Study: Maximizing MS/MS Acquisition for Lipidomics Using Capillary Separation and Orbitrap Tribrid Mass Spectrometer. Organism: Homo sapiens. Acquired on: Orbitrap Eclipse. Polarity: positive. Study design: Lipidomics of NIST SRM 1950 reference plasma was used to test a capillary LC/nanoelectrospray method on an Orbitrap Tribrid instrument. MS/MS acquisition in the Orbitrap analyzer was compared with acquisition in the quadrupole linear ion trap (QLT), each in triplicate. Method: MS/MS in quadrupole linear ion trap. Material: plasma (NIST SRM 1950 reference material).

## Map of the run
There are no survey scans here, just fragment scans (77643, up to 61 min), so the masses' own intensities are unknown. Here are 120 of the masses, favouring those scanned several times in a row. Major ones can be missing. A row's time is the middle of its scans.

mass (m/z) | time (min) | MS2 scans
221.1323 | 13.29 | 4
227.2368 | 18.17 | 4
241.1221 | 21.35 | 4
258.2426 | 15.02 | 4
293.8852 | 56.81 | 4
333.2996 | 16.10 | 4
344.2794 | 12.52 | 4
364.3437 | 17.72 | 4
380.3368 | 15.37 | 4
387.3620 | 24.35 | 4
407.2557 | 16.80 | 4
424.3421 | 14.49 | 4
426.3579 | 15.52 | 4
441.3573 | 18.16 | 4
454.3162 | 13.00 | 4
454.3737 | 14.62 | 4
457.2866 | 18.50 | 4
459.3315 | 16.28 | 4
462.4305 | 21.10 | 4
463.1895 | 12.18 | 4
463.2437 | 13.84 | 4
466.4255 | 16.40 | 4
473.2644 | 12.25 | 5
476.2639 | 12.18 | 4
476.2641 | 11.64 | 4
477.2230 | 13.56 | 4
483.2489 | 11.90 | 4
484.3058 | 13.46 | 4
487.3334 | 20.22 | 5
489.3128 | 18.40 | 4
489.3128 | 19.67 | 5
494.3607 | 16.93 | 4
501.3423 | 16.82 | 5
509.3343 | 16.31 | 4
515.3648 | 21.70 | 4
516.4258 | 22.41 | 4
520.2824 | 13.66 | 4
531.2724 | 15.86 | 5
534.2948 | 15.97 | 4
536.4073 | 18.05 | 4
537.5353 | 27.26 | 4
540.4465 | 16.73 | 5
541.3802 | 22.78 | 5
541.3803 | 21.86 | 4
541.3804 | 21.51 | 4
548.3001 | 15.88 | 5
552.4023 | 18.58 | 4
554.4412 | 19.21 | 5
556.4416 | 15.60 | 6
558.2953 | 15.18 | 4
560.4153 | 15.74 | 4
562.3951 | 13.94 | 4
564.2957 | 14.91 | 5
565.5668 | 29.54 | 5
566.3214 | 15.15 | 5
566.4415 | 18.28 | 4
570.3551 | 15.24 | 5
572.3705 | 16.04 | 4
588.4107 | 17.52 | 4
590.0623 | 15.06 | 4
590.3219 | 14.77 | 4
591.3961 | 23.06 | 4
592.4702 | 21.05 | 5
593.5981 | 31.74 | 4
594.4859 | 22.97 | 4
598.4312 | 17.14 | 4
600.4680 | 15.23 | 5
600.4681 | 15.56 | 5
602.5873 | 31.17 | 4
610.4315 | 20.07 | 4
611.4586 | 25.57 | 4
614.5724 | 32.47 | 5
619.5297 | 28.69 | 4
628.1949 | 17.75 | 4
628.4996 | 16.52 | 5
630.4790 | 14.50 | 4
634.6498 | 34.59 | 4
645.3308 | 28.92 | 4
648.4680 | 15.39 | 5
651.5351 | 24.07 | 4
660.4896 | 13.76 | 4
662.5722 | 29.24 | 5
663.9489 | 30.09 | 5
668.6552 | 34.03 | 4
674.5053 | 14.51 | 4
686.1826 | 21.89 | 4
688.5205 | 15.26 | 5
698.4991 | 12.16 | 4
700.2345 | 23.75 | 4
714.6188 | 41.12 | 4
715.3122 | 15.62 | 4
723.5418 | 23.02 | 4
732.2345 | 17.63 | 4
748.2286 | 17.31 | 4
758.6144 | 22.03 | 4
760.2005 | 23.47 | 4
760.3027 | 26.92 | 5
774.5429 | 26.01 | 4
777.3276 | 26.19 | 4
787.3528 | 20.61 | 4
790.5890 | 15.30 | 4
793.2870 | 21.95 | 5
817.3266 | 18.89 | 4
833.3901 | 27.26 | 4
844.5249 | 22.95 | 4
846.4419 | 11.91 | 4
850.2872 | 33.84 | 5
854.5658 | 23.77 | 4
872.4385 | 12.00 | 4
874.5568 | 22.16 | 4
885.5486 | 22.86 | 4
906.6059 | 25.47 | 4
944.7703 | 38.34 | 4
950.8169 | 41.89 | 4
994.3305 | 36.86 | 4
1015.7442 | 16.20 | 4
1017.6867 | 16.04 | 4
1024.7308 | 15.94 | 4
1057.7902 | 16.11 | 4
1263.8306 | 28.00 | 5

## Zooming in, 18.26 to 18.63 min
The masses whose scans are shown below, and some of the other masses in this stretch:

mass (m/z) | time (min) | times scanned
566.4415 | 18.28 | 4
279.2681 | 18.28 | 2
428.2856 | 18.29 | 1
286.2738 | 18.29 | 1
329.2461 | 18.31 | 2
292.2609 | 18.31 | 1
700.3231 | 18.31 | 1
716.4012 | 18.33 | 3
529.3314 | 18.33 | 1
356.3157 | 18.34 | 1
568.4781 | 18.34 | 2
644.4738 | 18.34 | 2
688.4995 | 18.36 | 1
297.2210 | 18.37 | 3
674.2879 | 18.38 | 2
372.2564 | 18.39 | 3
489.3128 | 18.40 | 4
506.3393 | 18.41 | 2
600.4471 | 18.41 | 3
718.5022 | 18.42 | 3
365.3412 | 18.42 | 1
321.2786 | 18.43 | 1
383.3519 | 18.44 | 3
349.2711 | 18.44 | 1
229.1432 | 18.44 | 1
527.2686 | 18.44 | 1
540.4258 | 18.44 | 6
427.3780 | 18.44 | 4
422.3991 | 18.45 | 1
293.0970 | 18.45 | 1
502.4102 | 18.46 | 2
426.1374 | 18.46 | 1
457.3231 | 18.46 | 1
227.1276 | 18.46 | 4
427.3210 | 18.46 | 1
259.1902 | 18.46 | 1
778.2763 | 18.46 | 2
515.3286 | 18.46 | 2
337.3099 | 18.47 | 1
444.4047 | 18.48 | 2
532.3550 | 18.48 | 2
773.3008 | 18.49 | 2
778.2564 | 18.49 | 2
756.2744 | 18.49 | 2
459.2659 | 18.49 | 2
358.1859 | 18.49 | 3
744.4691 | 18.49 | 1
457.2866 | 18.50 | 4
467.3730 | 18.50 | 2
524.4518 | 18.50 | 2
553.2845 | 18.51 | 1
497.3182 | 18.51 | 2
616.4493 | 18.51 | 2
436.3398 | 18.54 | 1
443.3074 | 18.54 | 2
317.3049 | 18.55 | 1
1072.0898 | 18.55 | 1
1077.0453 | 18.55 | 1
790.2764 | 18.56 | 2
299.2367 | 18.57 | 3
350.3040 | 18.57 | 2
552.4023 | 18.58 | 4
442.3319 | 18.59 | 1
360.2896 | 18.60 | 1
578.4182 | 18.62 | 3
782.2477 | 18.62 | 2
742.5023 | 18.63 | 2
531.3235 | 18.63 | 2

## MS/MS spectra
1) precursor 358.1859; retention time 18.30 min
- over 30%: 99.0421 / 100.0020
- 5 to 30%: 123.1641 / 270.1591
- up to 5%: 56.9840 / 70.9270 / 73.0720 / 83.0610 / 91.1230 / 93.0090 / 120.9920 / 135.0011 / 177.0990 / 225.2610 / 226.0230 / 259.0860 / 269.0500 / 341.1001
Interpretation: Tentative composition C17H28NO7+. Much of the strong signal is not assigned to this ion.

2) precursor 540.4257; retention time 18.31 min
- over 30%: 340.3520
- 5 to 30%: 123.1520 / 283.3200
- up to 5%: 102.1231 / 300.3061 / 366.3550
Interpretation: Composition C31H58NO6+; not identified further. This scan alone may not settle the call.

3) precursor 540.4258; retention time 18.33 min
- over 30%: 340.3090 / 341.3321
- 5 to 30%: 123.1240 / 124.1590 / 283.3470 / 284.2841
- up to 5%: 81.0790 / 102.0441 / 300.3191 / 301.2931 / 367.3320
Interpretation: Composition C31H58NO6+; not identified further. This scan alone may not settle the call.

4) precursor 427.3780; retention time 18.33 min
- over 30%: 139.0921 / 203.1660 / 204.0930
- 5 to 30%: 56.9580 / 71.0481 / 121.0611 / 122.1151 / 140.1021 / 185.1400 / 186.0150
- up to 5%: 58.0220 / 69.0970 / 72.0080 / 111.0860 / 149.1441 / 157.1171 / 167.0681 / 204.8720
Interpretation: Composition C26H51O4+; not identified further. This scan alone may not settle the call.

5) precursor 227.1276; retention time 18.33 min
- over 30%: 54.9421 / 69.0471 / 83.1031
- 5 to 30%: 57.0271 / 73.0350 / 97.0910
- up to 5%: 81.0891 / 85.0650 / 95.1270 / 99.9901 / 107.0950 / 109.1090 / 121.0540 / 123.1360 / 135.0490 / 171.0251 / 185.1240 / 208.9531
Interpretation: Composition C12H19O4+; not identified further. This scan alone may not settle the call. Much of the strong signal is not assigned to this ion.

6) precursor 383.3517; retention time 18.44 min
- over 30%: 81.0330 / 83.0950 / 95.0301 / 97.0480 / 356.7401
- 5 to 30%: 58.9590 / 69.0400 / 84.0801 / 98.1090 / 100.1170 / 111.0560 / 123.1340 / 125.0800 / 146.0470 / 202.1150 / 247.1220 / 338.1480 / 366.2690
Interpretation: Formula: undetermined. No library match.

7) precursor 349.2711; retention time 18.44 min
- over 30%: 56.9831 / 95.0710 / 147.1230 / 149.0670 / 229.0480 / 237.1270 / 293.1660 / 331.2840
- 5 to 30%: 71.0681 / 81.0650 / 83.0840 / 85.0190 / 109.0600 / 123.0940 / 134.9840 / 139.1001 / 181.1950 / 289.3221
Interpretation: Tentative composition C20H38NaO3+. Another ion of the same compound would help confirm this.

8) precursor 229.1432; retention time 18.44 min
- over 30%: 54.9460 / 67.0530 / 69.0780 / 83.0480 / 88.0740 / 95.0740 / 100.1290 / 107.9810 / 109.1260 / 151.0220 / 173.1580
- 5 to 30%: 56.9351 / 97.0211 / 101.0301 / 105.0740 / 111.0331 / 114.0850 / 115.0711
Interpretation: Tentative composition C12H21O4+.

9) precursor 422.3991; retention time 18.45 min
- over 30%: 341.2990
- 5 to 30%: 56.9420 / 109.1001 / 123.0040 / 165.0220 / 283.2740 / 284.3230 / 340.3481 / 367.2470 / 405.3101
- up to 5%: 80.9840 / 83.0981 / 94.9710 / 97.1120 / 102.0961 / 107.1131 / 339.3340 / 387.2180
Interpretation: Composition C27H52NO2+; not identified further. This scan alone may not settle the call. Much of the strong signal is not assigned to this ion.

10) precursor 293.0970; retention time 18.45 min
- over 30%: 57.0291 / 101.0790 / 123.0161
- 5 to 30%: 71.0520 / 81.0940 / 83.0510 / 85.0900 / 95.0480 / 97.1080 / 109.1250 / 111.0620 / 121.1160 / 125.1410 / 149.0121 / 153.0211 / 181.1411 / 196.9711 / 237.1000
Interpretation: Formula: undetermined. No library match.

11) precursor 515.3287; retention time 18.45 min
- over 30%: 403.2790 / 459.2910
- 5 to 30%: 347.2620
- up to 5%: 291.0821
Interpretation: Tentative composition C31H48O4P+. This scan alone may not settle the call.

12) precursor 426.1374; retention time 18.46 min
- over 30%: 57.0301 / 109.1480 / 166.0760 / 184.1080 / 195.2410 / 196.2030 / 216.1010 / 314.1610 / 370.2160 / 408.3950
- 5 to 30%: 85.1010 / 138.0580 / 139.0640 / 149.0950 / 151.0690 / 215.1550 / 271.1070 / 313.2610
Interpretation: Formula: undetermined. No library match.

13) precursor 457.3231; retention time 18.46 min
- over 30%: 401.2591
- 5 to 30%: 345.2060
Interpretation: Losses from the precursor: C4H8 to 401.2591. Candidate ion formulas, none certain: C30H46ClO+ 0.18. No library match.

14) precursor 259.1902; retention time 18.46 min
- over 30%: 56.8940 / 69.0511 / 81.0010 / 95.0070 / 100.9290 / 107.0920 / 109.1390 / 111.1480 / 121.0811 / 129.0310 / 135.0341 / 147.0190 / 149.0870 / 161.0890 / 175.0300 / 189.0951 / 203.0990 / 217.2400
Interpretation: Formula: undetermined. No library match.

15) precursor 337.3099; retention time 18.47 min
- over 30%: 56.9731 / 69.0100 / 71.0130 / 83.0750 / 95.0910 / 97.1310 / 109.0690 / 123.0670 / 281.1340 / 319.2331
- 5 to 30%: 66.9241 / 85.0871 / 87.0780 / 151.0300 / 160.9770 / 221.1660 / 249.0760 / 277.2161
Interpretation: Formula: undetermined. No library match.

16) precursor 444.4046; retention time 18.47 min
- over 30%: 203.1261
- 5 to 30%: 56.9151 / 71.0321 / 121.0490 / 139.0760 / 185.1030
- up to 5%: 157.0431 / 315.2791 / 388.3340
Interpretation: Tentative composition C26H54NO4+.

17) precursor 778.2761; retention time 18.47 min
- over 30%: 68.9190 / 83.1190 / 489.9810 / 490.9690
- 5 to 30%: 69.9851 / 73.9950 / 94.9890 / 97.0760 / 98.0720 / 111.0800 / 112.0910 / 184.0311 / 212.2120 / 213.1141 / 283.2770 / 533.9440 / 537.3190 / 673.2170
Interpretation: Formula: undetermined. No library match.

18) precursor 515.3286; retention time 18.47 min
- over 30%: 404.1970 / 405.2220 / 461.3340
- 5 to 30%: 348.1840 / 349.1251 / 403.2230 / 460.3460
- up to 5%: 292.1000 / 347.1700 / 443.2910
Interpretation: Tentative composition C31H48O4P+. This scan alone may not settle the call. Much of the strong signal is not assigned to this ion.

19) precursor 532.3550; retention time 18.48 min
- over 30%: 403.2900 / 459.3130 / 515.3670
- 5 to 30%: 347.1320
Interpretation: Tentative composition C31H51NO4P+. Another ion of the same compound would help confirm this.

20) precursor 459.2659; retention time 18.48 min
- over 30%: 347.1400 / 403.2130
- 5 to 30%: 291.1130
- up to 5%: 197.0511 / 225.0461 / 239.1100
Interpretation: Reads as siloxane background ion. This scan alone may not settle the call.

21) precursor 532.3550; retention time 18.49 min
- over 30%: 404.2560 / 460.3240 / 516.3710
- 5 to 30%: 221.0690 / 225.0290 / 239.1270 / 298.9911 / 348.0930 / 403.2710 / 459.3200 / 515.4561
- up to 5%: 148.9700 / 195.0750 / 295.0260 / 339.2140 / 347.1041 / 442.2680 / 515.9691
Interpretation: Tentative composition C31H51NO4P+. Another ion of the same compound would help confirm this. Much of the strong signal is not assigned to this ion.

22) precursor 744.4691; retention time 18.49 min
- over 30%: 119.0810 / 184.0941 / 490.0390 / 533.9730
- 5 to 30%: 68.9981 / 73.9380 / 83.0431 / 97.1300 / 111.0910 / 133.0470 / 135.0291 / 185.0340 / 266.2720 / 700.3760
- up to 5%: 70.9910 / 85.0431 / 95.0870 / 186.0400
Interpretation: Formula: undetermined. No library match.

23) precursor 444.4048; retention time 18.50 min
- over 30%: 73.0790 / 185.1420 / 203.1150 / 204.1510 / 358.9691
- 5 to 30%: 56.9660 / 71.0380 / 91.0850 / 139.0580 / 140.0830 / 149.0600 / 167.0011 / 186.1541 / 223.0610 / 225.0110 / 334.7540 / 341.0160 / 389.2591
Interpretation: Tentative composition C26H54NO4+. Much of the strong signal is not assigned to this ion.

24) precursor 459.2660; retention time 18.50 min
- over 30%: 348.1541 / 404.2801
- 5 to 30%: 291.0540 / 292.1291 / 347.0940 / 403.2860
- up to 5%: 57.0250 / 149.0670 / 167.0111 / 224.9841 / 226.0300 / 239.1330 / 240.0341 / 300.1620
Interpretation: Reads as siloxane background ion. This scan alone may not settle the call.

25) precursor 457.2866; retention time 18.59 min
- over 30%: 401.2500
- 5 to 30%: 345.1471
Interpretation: Tentative composition C28H42O3P+. This scan alone may not settle the call. Much of the strong signal is not assigned to this ion.

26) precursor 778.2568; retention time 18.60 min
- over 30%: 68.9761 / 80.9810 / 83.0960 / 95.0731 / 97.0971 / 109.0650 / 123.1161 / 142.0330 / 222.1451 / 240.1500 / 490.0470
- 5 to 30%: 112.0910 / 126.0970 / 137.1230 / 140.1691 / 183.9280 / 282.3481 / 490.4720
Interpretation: Formula: undetermined. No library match.

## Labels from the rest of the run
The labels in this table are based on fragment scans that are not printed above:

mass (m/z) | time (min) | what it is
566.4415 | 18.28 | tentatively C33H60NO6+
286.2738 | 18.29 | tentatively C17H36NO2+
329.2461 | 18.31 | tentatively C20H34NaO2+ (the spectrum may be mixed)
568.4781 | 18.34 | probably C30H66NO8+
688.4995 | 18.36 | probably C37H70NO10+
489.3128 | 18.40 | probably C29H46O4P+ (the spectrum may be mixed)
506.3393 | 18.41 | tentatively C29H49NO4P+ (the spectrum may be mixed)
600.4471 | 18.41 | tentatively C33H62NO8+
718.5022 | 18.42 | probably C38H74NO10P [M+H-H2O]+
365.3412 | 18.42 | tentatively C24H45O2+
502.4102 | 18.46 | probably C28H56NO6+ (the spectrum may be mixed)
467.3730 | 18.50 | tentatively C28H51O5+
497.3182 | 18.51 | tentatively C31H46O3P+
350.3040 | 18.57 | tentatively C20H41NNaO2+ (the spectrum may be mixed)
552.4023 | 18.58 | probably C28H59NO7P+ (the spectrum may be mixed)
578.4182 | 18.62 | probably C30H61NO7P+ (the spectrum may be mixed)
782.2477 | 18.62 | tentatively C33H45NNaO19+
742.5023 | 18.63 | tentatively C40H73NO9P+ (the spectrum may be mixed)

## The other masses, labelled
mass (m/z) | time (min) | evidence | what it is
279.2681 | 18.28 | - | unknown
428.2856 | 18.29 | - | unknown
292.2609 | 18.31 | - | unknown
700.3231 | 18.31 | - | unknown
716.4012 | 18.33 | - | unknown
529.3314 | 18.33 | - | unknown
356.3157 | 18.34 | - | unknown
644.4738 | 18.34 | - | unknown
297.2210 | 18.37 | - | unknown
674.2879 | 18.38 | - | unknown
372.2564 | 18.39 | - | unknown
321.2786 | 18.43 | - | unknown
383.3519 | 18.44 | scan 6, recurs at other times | unknown (perhaps background, or a peak's tail)
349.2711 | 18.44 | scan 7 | tentatively C20H38NaO3+
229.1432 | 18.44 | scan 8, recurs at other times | tentatively C12H21O4+ (perhaps background, or a peak's tail)
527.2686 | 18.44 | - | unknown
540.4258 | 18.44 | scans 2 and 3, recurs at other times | probably C31H58NO6+ (perhaps background, or a peak's tail)
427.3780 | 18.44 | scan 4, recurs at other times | probably C26H51O4+ (perhaps background, or a peak's tail)
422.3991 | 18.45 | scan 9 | probably C27H52NO2+ (the spectrum may be mixed)
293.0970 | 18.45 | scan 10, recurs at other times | unknown (perhaps background, or a peak's tail)
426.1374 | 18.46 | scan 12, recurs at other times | unknown (perhaps background, or a peak's tail)
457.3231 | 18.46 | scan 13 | unknown
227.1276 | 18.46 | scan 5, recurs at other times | probably C12H19O4+ (the spectrum may be mixed) (perhaps background, or a peak's tail)
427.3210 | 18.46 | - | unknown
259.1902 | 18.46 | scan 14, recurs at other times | unknown (perhaps background, or a peak's tail)
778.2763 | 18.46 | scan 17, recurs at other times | unknown (perhaps background, or a peak's tail)
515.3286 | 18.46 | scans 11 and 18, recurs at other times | tentatively C31H48O4P+ (perhaps background, or a peak's tail)
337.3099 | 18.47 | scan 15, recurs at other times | unknown (perhaps background, or a peak's tail)
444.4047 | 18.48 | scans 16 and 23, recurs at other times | tentatively C26H54NO4+ (perhaps background, or a peak's tail)
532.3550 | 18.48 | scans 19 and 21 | tentatively C31H51NO4P+
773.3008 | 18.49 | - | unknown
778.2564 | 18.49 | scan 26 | unknown
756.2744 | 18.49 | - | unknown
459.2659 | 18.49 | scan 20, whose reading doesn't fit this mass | unknown
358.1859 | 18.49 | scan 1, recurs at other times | tentatively C17H28NO7+ (the spectrum may be mixed) (perhaps background, or a peak's tail)
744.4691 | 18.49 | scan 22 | unknown
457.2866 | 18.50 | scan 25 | tentatively C28H42O3P+ (the spectrum may be mixed)
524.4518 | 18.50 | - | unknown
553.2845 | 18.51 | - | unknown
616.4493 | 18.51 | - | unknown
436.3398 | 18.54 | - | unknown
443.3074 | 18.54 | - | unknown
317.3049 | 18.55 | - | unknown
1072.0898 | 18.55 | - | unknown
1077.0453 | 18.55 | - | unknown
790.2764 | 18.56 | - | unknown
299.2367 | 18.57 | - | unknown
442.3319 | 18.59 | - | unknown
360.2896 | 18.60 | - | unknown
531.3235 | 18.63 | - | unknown